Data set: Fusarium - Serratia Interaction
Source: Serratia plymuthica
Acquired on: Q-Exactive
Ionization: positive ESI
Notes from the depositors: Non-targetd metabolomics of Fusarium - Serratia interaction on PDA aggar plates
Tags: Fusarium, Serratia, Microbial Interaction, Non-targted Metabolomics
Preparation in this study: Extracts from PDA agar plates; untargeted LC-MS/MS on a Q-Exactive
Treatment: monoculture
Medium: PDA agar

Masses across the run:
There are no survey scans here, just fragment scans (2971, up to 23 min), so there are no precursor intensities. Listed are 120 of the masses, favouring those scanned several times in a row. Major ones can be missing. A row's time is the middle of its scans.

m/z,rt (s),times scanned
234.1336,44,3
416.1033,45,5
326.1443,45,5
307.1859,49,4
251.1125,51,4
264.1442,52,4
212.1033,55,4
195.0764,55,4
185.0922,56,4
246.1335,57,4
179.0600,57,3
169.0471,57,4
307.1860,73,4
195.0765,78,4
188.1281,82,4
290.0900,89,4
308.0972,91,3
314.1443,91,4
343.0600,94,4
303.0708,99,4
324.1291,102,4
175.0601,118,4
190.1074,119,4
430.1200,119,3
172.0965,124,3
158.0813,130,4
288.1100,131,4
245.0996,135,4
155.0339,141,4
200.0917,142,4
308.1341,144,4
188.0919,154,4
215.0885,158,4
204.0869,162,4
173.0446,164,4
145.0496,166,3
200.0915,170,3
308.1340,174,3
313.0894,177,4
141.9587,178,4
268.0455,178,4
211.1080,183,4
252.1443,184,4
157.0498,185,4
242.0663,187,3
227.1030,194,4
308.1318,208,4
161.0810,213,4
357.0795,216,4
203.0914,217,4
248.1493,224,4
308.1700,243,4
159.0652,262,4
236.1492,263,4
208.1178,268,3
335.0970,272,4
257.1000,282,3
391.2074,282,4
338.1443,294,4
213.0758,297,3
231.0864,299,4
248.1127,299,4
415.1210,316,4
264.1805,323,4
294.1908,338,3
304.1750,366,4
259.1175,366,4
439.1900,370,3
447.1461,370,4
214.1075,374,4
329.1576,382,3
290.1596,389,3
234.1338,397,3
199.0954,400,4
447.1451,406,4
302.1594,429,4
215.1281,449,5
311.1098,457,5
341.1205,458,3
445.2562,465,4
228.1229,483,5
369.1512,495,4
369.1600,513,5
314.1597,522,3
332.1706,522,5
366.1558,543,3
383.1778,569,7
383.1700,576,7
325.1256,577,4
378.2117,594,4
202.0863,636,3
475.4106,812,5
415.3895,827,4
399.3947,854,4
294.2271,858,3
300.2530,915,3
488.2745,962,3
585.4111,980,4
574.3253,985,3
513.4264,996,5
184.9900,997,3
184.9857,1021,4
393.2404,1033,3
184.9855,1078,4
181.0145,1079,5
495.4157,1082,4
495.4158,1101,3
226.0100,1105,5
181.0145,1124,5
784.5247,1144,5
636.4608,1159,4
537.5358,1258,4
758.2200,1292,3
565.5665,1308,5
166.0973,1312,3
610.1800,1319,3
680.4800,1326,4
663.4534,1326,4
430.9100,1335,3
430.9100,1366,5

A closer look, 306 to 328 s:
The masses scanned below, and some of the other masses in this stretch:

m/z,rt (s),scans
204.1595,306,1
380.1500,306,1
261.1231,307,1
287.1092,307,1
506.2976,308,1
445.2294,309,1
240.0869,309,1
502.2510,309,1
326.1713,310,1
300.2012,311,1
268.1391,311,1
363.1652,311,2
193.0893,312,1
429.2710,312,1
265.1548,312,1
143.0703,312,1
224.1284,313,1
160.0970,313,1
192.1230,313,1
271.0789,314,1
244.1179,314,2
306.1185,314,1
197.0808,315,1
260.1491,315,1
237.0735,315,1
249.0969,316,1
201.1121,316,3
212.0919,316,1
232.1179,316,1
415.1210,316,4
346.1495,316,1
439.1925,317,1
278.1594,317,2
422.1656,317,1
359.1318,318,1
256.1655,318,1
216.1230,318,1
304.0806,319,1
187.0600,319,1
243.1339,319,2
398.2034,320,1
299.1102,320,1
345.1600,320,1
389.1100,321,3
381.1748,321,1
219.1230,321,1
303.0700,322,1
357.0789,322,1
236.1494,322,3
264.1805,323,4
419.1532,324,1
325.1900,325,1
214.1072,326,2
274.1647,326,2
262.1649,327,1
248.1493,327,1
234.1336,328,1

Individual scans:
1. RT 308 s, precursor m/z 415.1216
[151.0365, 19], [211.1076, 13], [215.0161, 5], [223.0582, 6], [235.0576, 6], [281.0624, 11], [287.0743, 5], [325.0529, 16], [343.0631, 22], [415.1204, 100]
Precursor loses C6H12O6 to 235.0576. Formula: undetermined. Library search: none.

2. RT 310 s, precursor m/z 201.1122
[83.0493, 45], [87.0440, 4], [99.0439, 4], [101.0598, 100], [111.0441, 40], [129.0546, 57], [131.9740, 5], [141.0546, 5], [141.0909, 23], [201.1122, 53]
Composition C10H17O4+; not identified further.
Annotated peaks:
- 201.1122 C10H17O4+ precursor
- 141.0909 C8H13O2+ (loss of C2H4O2)
- 141.0546 C7H9O3+ (loss of C3H8O)
- 129.0546 C6H9O3+ (loss of C4H8O)
- 111.0441 C6H7O2+ (loss of C4H10O2)
- 101.0598 C5H9O2+
- 83.0493 C5H7O+

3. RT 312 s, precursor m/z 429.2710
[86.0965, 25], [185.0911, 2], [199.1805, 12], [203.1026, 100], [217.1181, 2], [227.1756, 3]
Ion C20H37N4O6+, likely [M+H]+ of C20H36N4O6; structure open.
Annotated peaks:
- 203.1026 C8H15N2O4+
- 199.1805 C11H23N2O+
- 86.0965 C5H12N+

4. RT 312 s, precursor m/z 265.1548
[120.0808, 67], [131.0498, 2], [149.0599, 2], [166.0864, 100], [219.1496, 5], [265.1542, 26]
[M+H]+ of C14H20N2O3; a weak lead is 2-(5-aminopentanoylamino)-3-phenylpropanoic acid, NCCCCC(=O)NC(Cc1ccccc1)C(=O)O or something close to it. Likely class: Carboxylic acids and derivatives.
Annotated peaks:
- 265.1542 C14H21N2O3+ precursor
- 219.1496 C13H19N2O+ (loss of CH2O2)
- 166.0864 C9H12NO2+ (loss of C5H9NO)
- 120.0808 C8H10N+
Chance of each structure for C14H20N2O3 [M+H]+:
- 2-(5-aminopentanoylamino)-3-phenylpropanoic acid, NCCCCC(=O)NC(Cc1ccccc1)C(=O)O (0.24)
- 2-(4-aminopentanoylamino)-3-phenylpropanoic acid, CC(N)CCC(=O)NC(Cc1ccccc1)C(=O)O (0.11)
- 2-[(4-amino-2-methylbutanoyl)amino]-3-phenylpropanoic acid, CC(CCN)C(=O)NC(Cc1ccccc1)C(=O)O (0.04)
- other (0.61)

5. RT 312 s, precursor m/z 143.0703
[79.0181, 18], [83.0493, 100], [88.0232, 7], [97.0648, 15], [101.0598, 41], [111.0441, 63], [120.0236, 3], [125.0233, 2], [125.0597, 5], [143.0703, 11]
Composition C7H11O3+; not identified further. Possibly formed in the source.
Annotated peaks:
- 143.0703 C7H11O3+ precursor
- 125.0597 C7H9O2+ (loss of H2O)
- 111.0441 C6H7O2+ (loss of CH4O)
- 101.0598 C5H9O2+ (loss of C2H2O)
- 97.0648 C6H9O+ (loss of CH2O2)
- 83.0493 C5H7O+ (loss of C2H4O2)
- 79.0181 C5H3O+

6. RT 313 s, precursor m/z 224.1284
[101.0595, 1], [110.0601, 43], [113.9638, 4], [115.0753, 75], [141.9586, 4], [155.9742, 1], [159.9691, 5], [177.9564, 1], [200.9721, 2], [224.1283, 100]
Composition C12H18NO3+; not identified further.
Annotated peaks:
- 224.1283 C12H18NO3+ precursor
- 115.0753 C6H11O2+
- 110.0601 C6H8NO+

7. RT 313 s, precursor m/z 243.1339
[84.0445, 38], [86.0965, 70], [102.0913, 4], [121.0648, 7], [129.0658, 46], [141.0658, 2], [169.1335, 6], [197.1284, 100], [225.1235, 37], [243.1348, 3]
Ion C11H19N2O4+, likely [M+H]+ of C11H18N2O4; structure open. Likely class: Carboxylic acids and derivatives.
Annotated peaks:
- 243.1348 C11H19N2O4+ precursor
- 225.1235 C11H17N2O3+ (loss of H2O)
- 197.1284 C10H17N2O2+ (loss of CH2O2)
- 169.1335 C9H17N2O+ (loss of C2H2O3)
- 129.0658 C5H9N2O2+
- 121.0648 C8H9O+
- 102.0913 C5H12NO+
- 86.0965 C5H12N+
- 84.0445 C4H6NO+
Chance of each structure for C11H18N2O4 [M+H]+:
- 3-(5-butan-2-yl-3,6-dioxopiperazin-2-yl)propanoic acid, CCC(C)C1NC(=O)C(CCC(=O)O)NC1=O (0.07)
- PyroglutamylIsoleucine, CCC(C)C(NC(=O)C1CCC(=O)N1)C(=O)O (0.06)
- Pyroglutamylleucine, CC(C)CC(NC(=O)C1CCC(=O)N1)C(=O)O (0.05)
- other (0.82)

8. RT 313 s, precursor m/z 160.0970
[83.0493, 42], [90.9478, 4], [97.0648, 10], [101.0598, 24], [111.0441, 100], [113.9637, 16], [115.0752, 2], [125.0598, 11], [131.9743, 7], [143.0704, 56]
Ion C7H14NO3+, likely [M+NH4]+ of C7H10O3; structure open.
Annotated peaks:
- 143.0704 C7H11O3+ (loss of NH3)
- 125.0598 C7H9O2+ (loss of H2O + NH3)
- 111.0441 C6H7O2+
- 101.0598 C5H9O2+ (loss of C2H5NO)
- 97.0648 C6H9O+ (loss of CH5NO2)
- 83.0493 C5H7O+ (loss of C2H7NO2)

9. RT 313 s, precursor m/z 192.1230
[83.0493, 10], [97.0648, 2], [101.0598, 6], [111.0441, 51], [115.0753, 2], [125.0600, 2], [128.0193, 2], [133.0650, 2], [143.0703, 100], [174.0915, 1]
Composition C8H18NO4+; not identified further.
Annotated peaks:
- 143.0703 C7H11O3+
- 111.0441 C6H7O2+
- 101.0598 C5H9O2+ (loss of C3H9NO2)
- 83.0493 C5H7O+

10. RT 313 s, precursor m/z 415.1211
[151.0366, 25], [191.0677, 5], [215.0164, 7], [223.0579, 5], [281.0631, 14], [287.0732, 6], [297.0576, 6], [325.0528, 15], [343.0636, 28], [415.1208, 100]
Ion C16H24NaO11+, likely [M+Na]+ of C16H24O11; structure open.
Annotated peaks:
- 415.1208 C16H24NaO11+ precursor
- 343.0636 C12H16NaO10+ (loss of C4H8O)
- 325.0528 C12H14NaO9+ (loss of C4H10O2)
- 297.0576 C11H14NaO8+
- 287.0732 C10H16NaO8+
- 281.0631 C11H14NaO7+
- 223.0579 C9H12NaO5+
- 215.0164 C6H8NaO7+
- 191.0677 C9H12NaO3+
- 151.0366 C6H8NaO3+

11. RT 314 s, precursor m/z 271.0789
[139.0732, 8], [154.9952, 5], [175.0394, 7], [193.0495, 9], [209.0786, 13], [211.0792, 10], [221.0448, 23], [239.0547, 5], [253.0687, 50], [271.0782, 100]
Ion C10H16NaO7+, likely [M+Na]+ of C10H16O7; structure open.
Annotated peaks:
- 271.0782 C10H16NaO7+ precursor
- 253.0687 C10H14NaO6+ (loss of H2O)
- 209.0786 C9H14NaO4+ (loss of CH2O3)
- 193.0495 C10H9O4+
- 175.0394 C10H7O3+
- 154.9952 C4H4NaO5+
- 139.0732 C6H12NaO2+

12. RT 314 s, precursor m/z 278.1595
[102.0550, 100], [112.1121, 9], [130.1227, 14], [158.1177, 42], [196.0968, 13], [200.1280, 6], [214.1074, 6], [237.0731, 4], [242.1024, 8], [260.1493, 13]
Ion C12H24NO6+, likely [M+H]+ of C12H23NO6; structure open. Likely class: Carboxylic acids and derivatives.
Annotated peaks:
- 260.1493 C12H22NO5+ (loss of H2O)
- 214.1074 C10H16NO4+
- 200.1280 C10H18NO3+ (loss of C2H6O3)
- 196.0968 C10H14NO3+
- 158.1177 C8H16NO2+
- 130.1227 C7H16NO+
- 112.1121 C7H14N+
- 102.0550 C4H8NO2+

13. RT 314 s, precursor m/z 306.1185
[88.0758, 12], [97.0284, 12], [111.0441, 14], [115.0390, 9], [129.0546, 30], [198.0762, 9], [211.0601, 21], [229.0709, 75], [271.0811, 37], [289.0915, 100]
Composition C12H20NO8+; not identified further.
Annotated peaks:
- 289.0915 C12H17O8+ (loss of NH3)
- 271.0811 C12H15O7+ (loss of H2O + NH3)
- 229.0709 C10H13O6+ (loss of C2H7NO2)
- 211.0601 C10H11O5+
- 198.0762 C9H12NO4+
- 129.0546 C6H9O3+
- 115.0390 C5H7O3+
- 111.0441 C6H7O2+
- 97.0284 C5H5O2+

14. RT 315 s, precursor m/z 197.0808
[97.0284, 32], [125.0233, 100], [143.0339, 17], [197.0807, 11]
Ion C10H13O4+, likely [M+H]+ of C10H12O4; structure open.
Annotated peaks:
- 197.0807 C10H13O4+ precursor
- 143.0339 C6H7O4+ (loss of C4H6)
- 125.0233 C6H5O3+ (loss of C4H8O)
- 97.0284 C5H5O2+

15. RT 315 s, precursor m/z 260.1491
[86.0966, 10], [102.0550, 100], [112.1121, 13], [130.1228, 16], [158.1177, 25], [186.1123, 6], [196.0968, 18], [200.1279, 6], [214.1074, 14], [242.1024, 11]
Ion C12H22NO5+, likely [M+H]+ of C12H21NO5; structure open. Likely class: Carboxylic acids and derivatives.
Annotated peaks:
- 214.1074 C10H16NO4+ (loss of C2H6O)
- 200.1279 C10H18NO3+ (loss of C2H4O2)
- 196.0968 C10H14NO3+
- 186.1123 C9H16NO3+ (loss of C3H6O2)
- 158.1177 C8H16NO2+
- 130.1228 C7H16NO+
- 112.1121 C7H14N+
- 102.0550 C4H8NO2+
- 86.0966 C5H12N+

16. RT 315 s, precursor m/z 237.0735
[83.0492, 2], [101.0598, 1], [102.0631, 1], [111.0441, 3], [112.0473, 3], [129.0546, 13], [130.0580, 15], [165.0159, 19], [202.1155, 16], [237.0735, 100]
Best ion formula, uncertain: C10H14NaO5+.

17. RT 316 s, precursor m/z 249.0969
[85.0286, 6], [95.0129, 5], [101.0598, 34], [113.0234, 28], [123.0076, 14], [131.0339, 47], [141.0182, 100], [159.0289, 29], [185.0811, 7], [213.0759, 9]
Appears at about the same time as scan 11, and the two masses fit one molecule, C10H16O7, as [M+Na]+ there and [M+H]+ here. So this ion is probably C10H17O7+.
Annotated peaks:
- 213.0759 C10H13O5+ (loss of 2 H2O)
- 185.0811 C9H13O4+ (loss of CH2O2 + H2O)
- 159.0289 C6H7O5+ (loss of C4H10O2)
- 131.0339 C5H7O4+
- 113.0234 C5H5O3+
- 101.0598 C5H9O2+
- 95.0129 C5H3O2+
- 85.0286 C4H5O2+

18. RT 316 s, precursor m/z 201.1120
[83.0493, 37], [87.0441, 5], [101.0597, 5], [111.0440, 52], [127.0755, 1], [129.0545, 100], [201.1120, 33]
Composition C10H17O4+; not identified further.
Annotated peaks:
- 201.1120 C10H17O4+ precursor
- 129.0545 C6H9O3+ (loss of C4H8O)
- 111.0440 C6H7O2+ (loss of C4H10O2)
- 101.0597 C5H9O2+
- 87.0441 C4H7O2+
- 83.0493 C5H7O+

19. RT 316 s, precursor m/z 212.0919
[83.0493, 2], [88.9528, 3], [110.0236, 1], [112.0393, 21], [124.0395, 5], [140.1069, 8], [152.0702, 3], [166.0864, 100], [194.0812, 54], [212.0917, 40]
Ion C10H14NO4+, likely [M+H]+ of C10H13NO4; structure open.
Annotated peaks:
- 212.0917 C10H14NO4+ precursor
- 194.0812 C10H12NO3+ (loss of H2O)
- 166.0864 C9H12NO2+ (loss of CH2O2)
- 140.1069 C8H14NO+ (loss of C2O3)
- 124.0395 C6H6NO2+ (loss of C4H8O2)
- 112.0393 C5H6NO2+
Chance of each structure for C10H13NO4 [M+H]+:
- 2-(furan-2-carbonylamino)-3-methylbutanoic acid, CC(C)C(NC(=O)c1ccco1)C(=O)O (in silico) (0.08)
- 6-Maleimidocaproic acid, O=C(O)CCCCCN1C(=O)C=CC1=O (0.05)
- other (0.87)

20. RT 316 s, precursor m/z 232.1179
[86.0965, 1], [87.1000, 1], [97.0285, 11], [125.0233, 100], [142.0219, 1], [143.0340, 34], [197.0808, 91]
Ion C10H18NO5+, likely [M+NH4]+ of C10H14O5; structure open.
Annotated peaks:
- 197.0808 C10H13O4+ (loss of H2O + NH3)
- 143.0340 C6H7O4+ (loss of C4H11NO)
- 125.0233 C6H5O3+
- 97.0285 C5H5O2+

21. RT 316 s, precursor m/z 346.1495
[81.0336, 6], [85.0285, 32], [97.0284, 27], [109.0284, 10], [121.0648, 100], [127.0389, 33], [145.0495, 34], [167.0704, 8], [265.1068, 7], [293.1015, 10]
Ion C15H24NO8+, likely [M+NH4]+ of C15H20O8; structure open.
Annotated peaks:
- 293.1015 C15H17O6+ (loss of 2 H2O + NH3)
- 265.1068 C14H17O5+
- 167.0704 C9H11O3+
- 145.0495 C6H9O4+
- 127.0389 C6H7O3+
- 121.0648 C8H9O+
- 109.0284 C6H5O2+
- 97.0284 C5H5O2+
- 85.0285 C4H5O2+
- 81.0336 C5H5O+
Chance of each structure for C15H20O8 [M+NH4]+:
- 3-phenyllactyl-glucose, O=C(OC1OC(CO)C(O)C(O)C1O)C(O)Cc1ccccc1 (0.14)
- O=C(O)C(Cc1ccccc1)OC1OC(CO)C(O)C(O)C1O (in silico) (0.06)
- O=C(O)C(COC1OC(CO)C(O)C(O)C1O)c1ccccc1 (0.03)
- other (0.77)

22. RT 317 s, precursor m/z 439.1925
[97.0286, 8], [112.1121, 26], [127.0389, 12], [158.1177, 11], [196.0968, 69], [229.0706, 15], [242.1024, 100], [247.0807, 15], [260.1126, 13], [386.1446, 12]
Best ion formula, uncertain: C17H31N2O11+. Another ion of the same compound would help confirm this.
Annotated peaks:
- 386.1446 C17H24NO9+ (loss of 2 H2O + NH3)
- 260.1126 C11H18NO6+
- 247.0807 C10H15O7+
- 242.1024 C11H16NO5+
- 229.0706 C10H13O6+
- 196.0968 C10H14NO3+
- 158.1177 C8H16NO2+
- 127.0389 C6H7O3+
- 112.1121 C7H14N+
- 97.0286 C5H5O2+

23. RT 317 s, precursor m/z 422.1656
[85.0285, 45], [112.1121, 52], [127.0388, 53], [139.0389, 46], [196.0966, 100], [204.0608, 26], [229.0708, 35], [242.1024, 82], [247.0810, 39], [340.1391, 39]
Composition C17H28NO11+; not identified further.
Annotated peaks:
- 340.1391 C16H22NO7+
- 247.0810 C10H15O7+
- 242.1024 C11H16NO5+
- 229.0708 C10H13O6+
- 196.0966 C10H14NO3+
- 139.0389 C7H7O3+
- 127.0388 C6H7O3+
- 112.1121 C7H14N+
- 85.0285 C4H5O2+

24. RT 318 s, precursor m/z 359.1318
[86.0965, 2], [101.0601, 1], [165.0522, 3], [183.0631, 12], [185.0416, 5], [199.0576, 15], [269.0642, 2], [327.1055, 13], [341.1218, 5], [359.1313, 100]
Precursor loses H2O to 341.1218, CH4O to 327.1055. Fragments with one fitting formula: 101.0601 C5H9O2+, 86.0965 C5H12N+. Possible markers: 86.0965 (leucine or isoleucine immonium). Formula: undetermined. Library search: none.

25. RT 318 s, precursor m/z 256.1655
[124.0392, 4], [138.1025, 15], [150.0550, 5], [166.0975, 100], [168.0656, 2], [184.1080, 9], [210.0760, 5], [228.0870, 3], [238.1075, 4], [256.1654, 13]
Best ion formula, uncertain: C12H22N3O3+.
Annotated peaks:
- 256.1654 C12H22N3O3+ precursor
- 184.1080 C8H14N3O2+ (loss of C4H8O)
- 166.0975 C8H12N3O+ (loss of C4H10O2)
- 138.1025 C7H12N3+

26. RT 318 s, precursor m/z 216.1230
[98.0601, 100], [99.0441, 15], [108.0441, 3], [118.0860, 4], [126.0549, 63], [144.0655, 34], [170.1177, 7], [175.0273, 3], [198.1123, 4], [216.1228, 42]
Composition C10H18NO4+; not identified further.
Annotated peaks:
- 216.1228 C10H18NO4+ precursor
- 198.1123 C10H16NO3+ (loss of H2O)
- 170.1177 C9H16NO2+ (loss of CH2O2)
- 144.0655 C6H10NO3+ (loss of C4H8O)
- 126.0549 C6H8NO2+ (loss of C4H10O2)
- 99.0441 C5H7O2+
- 98.0601 C5H8NO+

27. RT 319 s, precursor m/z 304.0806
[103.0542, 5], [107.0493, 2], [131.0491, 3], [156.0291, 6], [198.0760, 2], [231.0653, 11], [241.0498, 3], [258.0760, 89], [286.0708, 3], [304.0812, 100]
Best ion formula, uncertain: C15H14NO6+.
Annotated peaks:
- 304.0812 C15H14NO6+ precursor
- 258.0760 C14H12NO4+ (loss of CH2O2)
- 231.0653 C13H11O4+ (loss of C2H3NO2)
- 156.0291 C6H6NO4+
- 103.0542 C8H7+

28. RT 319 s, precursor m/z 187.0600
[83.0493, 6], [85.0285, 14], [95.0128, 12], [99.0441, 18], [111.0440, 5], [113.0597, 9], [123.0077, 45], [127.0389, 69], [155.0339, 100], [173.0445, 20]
Ion C8H11O5+, likely [M+H]+ of C8H10O5; structure open.
Annotated peaks:
- 173.0445 C7H9O5+ (loss of CH2)
- 155.0339 C7H7O4+ (loss of CH4O)
- 127.0389 C6H7O3+ (loss of C2H4O2)
- 113.0597 C6H9O2+ (loss of C2H2O3)
- 111.0440 C6H7O2+ (loss of C2H4O3)
- 99.0441 C5H7O2+ (loss of C3H4O3)
- 95.0128 C5H3O2+ (loss of C3H8O3)
- 85.0285 C4H5O2+
- 83.0493 C5H7O+
Chance of each structure for C8H10O5 [M+H]+:
- COC(=O)C1=CC(=O)OC1(C)OC (in silico) (0.05)
- methyl (E)-3-[(E)-3-methoxy-3-oxoprop-1-enoxy]prop-2-enoate, COC(=O)C=COC=CC(=O)OC (0.04)
- dimethyl 2-formylcyclopropane-1,1-dicarboxylate, COC(=O)C1(C(=O)OC)CC1C=O (0.03)
- other (0.88)

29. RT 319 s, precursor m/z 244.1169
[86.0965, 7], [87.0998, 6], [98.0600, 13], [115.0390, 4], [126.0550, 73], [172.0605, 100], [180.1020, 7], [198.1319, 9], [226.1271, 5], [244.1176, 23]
Composition C11H18NO5+; not identified further. Likely class: Carboxylic acids and derivatives.
Annotated peaks:
- 244.1176 C11H18NO5+ precursor
- 180.1020 C10H14NO2+ (loss of CH2O2 + H2O)
- 172.0605 C7H10NO4+ (loss of C4H8O)
- 126.0550 C6H8NO2+
- 115.0390 C5H7O3+
- 98.0600 C5H8NO+
- 86.0965 C5H12N+

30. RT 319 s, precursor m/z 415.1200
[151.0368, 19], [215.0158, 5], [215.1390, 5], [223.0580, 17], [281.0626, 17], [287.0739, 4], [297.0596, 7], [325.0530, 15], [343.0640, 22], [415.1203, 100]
Formula: undetermined. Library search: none.

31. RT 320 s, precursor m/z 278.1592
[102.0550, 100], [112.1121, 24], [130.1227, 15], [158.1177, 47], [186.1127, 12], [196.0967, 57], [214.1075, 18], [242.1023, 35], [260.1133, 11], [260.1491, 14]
Ion C12H24NO6+, likely [M+H]+ of C12H23NO6; structure open. Likely class: Carboxylic acids and derivatives.
Annotated peaks:
- 260.1491 C12H22NO5+ (loss of H2O)
- 214.1075 C10H16NO4+
- 196.0967 C10H14NO3+
- 186.1127 C9H16NO3+ (loss of C3H8O3)
- 158.1177 C8H16NO2+
- 130.1227 C7H16NO+
- 112.1121 C7H14N+
- 102.0550 C4H8NO2+

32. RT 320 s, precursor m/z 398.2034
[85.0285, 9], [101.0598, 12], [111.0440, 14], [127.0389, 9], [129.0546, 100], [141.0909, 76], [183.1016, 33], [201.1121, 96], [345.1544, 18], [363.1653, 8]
Ion C16H32NO10+, likely [M+NH4]+ of C16H28O10; structure open.
Annotated peaks:
- 363.1653 C16H27O9+ (loss of H2O + NH3)
- 345.1544 C16H25O8+ (loss of 2 H2O + NH3)
- 201.1121 C10H17O4+
- 183.1016 C10H15O3+
- 141.0909 C8H13O2+
- 129.0546 C6H9O3+
- 127.0389 C6H7O3+
- 111.0440 C6H7O2+
- 101.0598 C5H9O2+
- 85.0285 C4H5O2+

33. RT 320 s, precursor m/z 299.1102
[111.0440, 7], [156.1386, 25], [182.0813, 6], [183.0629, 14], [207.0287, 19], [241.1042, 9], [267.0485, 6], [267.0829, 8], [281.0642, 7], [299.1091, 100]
Precursor loses CH4O to 267.0829. Formula: undetermined. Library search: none.

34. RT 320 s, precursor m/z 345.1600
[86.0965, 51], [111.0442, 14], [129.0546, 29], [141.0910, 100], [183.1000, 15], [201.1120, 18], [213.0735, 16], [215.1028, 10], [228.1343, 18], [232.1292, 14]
Fragments with one fitting formula: 111.0442 C6H7O2+, 86.0965 C5H12N+. Possible markers: 86.0965 (leucine or isoleucine immonium). Formula: undetermined. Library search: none.

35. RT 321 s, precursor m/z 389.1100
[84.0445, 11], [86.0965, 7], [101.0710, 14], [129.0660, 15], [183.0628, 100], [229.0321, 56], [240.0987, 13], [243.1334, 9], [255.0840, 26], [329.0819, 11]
Fragments with one fitting formula: 129.0660 C5H9N2O2+, 101.0710 C4H9N2O+, 86.0965 C5H12N+, 84.0445 C4H6NO+. Formula: undetermined. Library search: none.

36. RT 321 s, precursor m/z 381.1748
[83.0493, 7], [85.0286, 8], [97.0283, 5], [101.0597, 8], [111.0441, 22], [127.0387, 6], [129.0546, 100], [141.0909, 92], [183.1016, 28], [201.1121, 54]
Ion C16H29O10+, likely [M+H]+ of C16H28O10; structure open.
Annotated peaks:
- 201.1121 C10H17O4+
- 183.1016 C10H15O3+
- 141.0909 C8H13O2+
- 129.0546 C6H9O3+
- 127.0387 C6H7O3+
- 111.0441 C6H7O2+
- 101.0597 C5H9O2+
- 97.0283 C5H5O2+
- 85.0286 C4H5O2+
- 83.0493 C5H7O+

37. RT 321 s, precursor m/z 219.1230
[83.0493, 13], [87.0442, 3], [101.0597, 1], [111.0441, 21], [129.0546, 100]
Ion C10H19O5+, likely [M+H]+ of C10H18O5; structure open.
Annotated peaks:
- 129.0546 C6H9O3+ (loss of C4H10O2)
- 111.0441 C6H7O2+
- 83.0493 C5H7O+
Chance of each structure for C10H18O5 [M+H]+:
- 6-(2-hydroxybutoxy)-6-oxohexanoic acid, CCC(O)COC(=O)CCCCC(=O)O (0.24)
- 6-(3-hydroxybutoxy)-6-oxohexanoic acid, CC(O)CCOC(=O)CCCCC(=O)O (0.12)
- 6-(3-hydroxybutan-2-yloxy)-6-oxohexanoic acid, CC(O)C(C)OC(=O)CCCCC(=O)O (0.06)
- other (0.58)

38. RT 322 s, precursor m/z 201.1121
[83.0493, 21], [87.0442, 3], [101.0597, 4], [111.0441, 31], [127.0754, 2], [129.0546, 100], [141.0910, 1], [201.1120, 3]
Composition C10H17O4+; not identified further.
Annotated peaks:
- 201.1120 C10H17O4+ precursor
- 129.0546 C6H9O3+ (loss of C4H8O)
- 111.0441 C6H7O2+ (loss of C4H10O2)
- 83.0493 C5H7O+

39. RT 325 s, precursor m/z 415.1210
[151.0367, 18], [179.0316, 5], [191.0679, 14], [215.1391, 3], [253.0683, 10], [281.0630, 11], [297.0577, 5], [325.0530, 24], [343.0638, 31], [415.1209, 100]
Ion C16H24NaO11+, likely [M+Na]+ of C16H24O11; structure open.
Annotated peaks:
- 415.1209 C16H24NaO11+ precursor
- 343.0638 C12H16NaO10+ (loss of C4H8O)
- 325.0530 C12H14NaO9+ (loss of C4H10O2)
- 297.0577 C11H14NaO8+
- 281.0630 C11H14NaO7+
- 253.0683 C10H14NaO6+
- 191.0679 C9H12NaO3+
- 179.0316 C7H8NaO4+
- 151.0367 C6H8NaO3+

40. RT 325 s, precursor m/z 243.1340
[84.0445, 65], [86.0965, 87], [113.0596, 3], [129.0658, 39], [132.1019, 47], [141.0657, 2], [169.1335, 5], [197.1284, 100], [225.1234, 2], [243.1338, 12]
Ion C11H19N2O4+, likely [M+H]+ of C11H18N2O4; structure open. Likely class: Carboxylic acids and derivatives.
Annotated peaks:
- 243.1338 C11H19N2O4+ precursor
- 197.1284 C10H17N2O2+ (loss of CH2O2)
- 169.1335 C9H17N2O+ (loss of C2H2O3)
- 132.1019 C6H14NO2+
- 129.0658 C5H9N2O2+
- 86.0965 C5H12N+
- 84.0445 C4H6NO+
Chance of each structure for C11H18N2O4 [M+H]+:
- 3-(5-butan-2-yl-3,6-dioxopiperazin-2-yl)propanoic acid, CCC(C)C1NC(=O)C(CCC(=O)O)NC1=O (0.07)
- PyroglutamylIsoleucine, CCC(C)C(NC(=O)C1CCC(=O)N1)C(=O)O (0.06)
- Pyroglutamylleucine, CC(C)CC(NC(=O)C1CCC(=O)N1)C(=O)O (0.05)
- other (0.82)

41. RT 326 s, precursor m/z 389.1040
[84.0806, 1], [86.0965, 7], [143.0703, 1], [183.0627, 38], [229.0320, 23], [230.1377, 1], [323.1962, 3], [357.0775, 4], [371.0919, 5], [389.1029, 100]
Precursor loses CH4O to 357.0775. Fragments with one fitting formula: 86.0965 C5H12N+. Possible markers: 86.0965 (leucine or isoleucine immonium). Formula: undetermined. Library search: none.

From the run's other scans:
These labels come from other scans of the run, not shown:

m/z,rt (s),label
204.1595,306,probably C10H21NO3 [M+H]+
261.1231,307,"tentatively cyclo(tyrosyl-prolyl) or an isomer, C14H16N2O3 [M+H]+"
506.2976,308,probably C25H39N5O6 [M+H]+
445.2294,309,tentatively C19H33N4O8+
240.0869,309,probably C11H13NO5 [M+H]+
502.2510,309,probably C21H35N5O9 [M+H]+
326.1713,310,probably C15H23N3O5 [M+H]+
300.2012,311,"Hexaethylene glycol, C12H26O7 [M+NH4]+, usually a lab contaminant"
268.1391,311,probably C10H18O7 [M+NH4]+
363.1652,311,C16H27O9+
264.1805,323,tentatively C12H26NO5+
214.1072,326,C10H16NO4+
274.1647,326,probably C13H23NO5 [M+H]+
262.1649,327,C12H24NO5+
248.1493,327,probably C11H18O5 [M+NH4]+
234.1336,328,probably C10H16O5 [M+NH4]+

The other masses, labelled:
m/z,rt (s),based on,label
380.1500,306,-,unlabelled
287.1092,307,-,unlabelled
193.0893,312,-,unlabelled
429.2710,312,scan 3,probably C20H36N4O6 [M+H]+
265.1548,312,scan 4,"tentatively 2-(5-aminopentanoylamino)-3-phenylpropanoic acid or an isomer, C14H20N2O3 [M+H]+"
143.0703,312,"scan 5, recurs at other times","C7H11O3+ (perhaps background, or a peak's tail)"
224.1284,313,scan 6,C12H18NO3+
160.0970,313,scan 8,probably C7H10O3 [M+NH4]+
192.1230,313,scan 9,C8H18NO4+
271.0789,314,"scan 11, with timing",probably [M+Na]+ of the molecule that gives 249.0969 (C10H16O7)
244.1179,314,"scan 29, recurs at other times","C11H18NO5+ (perhaps background, or a peak's tail)"
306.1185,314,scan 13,C12H20NO8+
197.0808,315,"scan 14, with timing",probably [M+H-H2O]+ of the molecule that gives 232.1179 (C10H14O5)
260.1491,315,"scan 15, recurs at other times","probably C12H21NO5 [M+H]+ (perhaps background, or a peak's tail)"
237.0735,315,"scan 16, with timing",probably [M+Na]+ of the molecule that gives 232.1179 (C10H14O5)
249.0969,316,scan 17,probably C10H16O7 [M+H]+
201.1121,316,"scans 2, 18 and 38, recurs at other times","C10H17O4+ (perhaps background, or a peak's tail)"
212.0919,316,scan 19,probably C10H13NO4 [M+H]+
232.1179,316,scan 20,probably C10H14O5 [M+NH4]+
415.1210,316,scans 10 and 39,probably C16H24O11 [M+Na]+
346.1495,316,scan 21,probably C15H20O8 [M+NH4]+
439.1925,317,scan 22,tentatively C17H31N2O11+
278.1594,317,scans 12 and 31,probably C12H23NO6 [M+H]+
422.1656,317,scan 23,C17H28NO11+
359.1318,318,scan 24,unlabelled
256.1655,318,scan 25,tentatively C12H22N3O3+
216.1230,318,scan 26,C10H18NO4+
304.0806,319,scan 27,tentatively C15H14NO6+
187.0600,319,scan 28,probably C8H10O5 [M+H]+
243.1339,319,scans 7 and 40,probably C11H18N2O4 [M+H]+
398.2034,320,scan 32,probably C16H28O10 [M+NH4]+
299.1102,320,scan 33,unlabelled
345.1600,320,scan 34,unlabelled
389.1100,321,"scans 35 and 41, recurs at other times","unlabelled (perhaps background, or a peak's tail)"
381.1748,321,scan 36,probably C16H28O10 [M+H]+
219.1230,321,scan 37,probably C10H18O5 [M+H]+
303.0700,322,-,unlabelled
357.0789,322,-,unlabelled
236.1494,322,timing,probably [M+NH4]+ of the molecule that gives 219.1230 (C10H18O5)
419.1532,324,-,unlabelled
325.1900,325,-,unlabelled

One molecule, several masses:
- At 316 s, 2 masses probably come from one molecule, C10H16O7: 249.0969 [M+H]+ and 271.0789 [M+Na]+.
- At 316 s, 3 masses probably come from one molecule, C10H14O5: 232.1179 [M+NH4]+, 237.0735 [M+Na]+ and 197.0808 [M+H-H2O]+.
- At 321 s, 2 masses probably come from one molecule, C10H18O5: 219.1230 [M+H]+ and 236.1494 [M+NH4]+.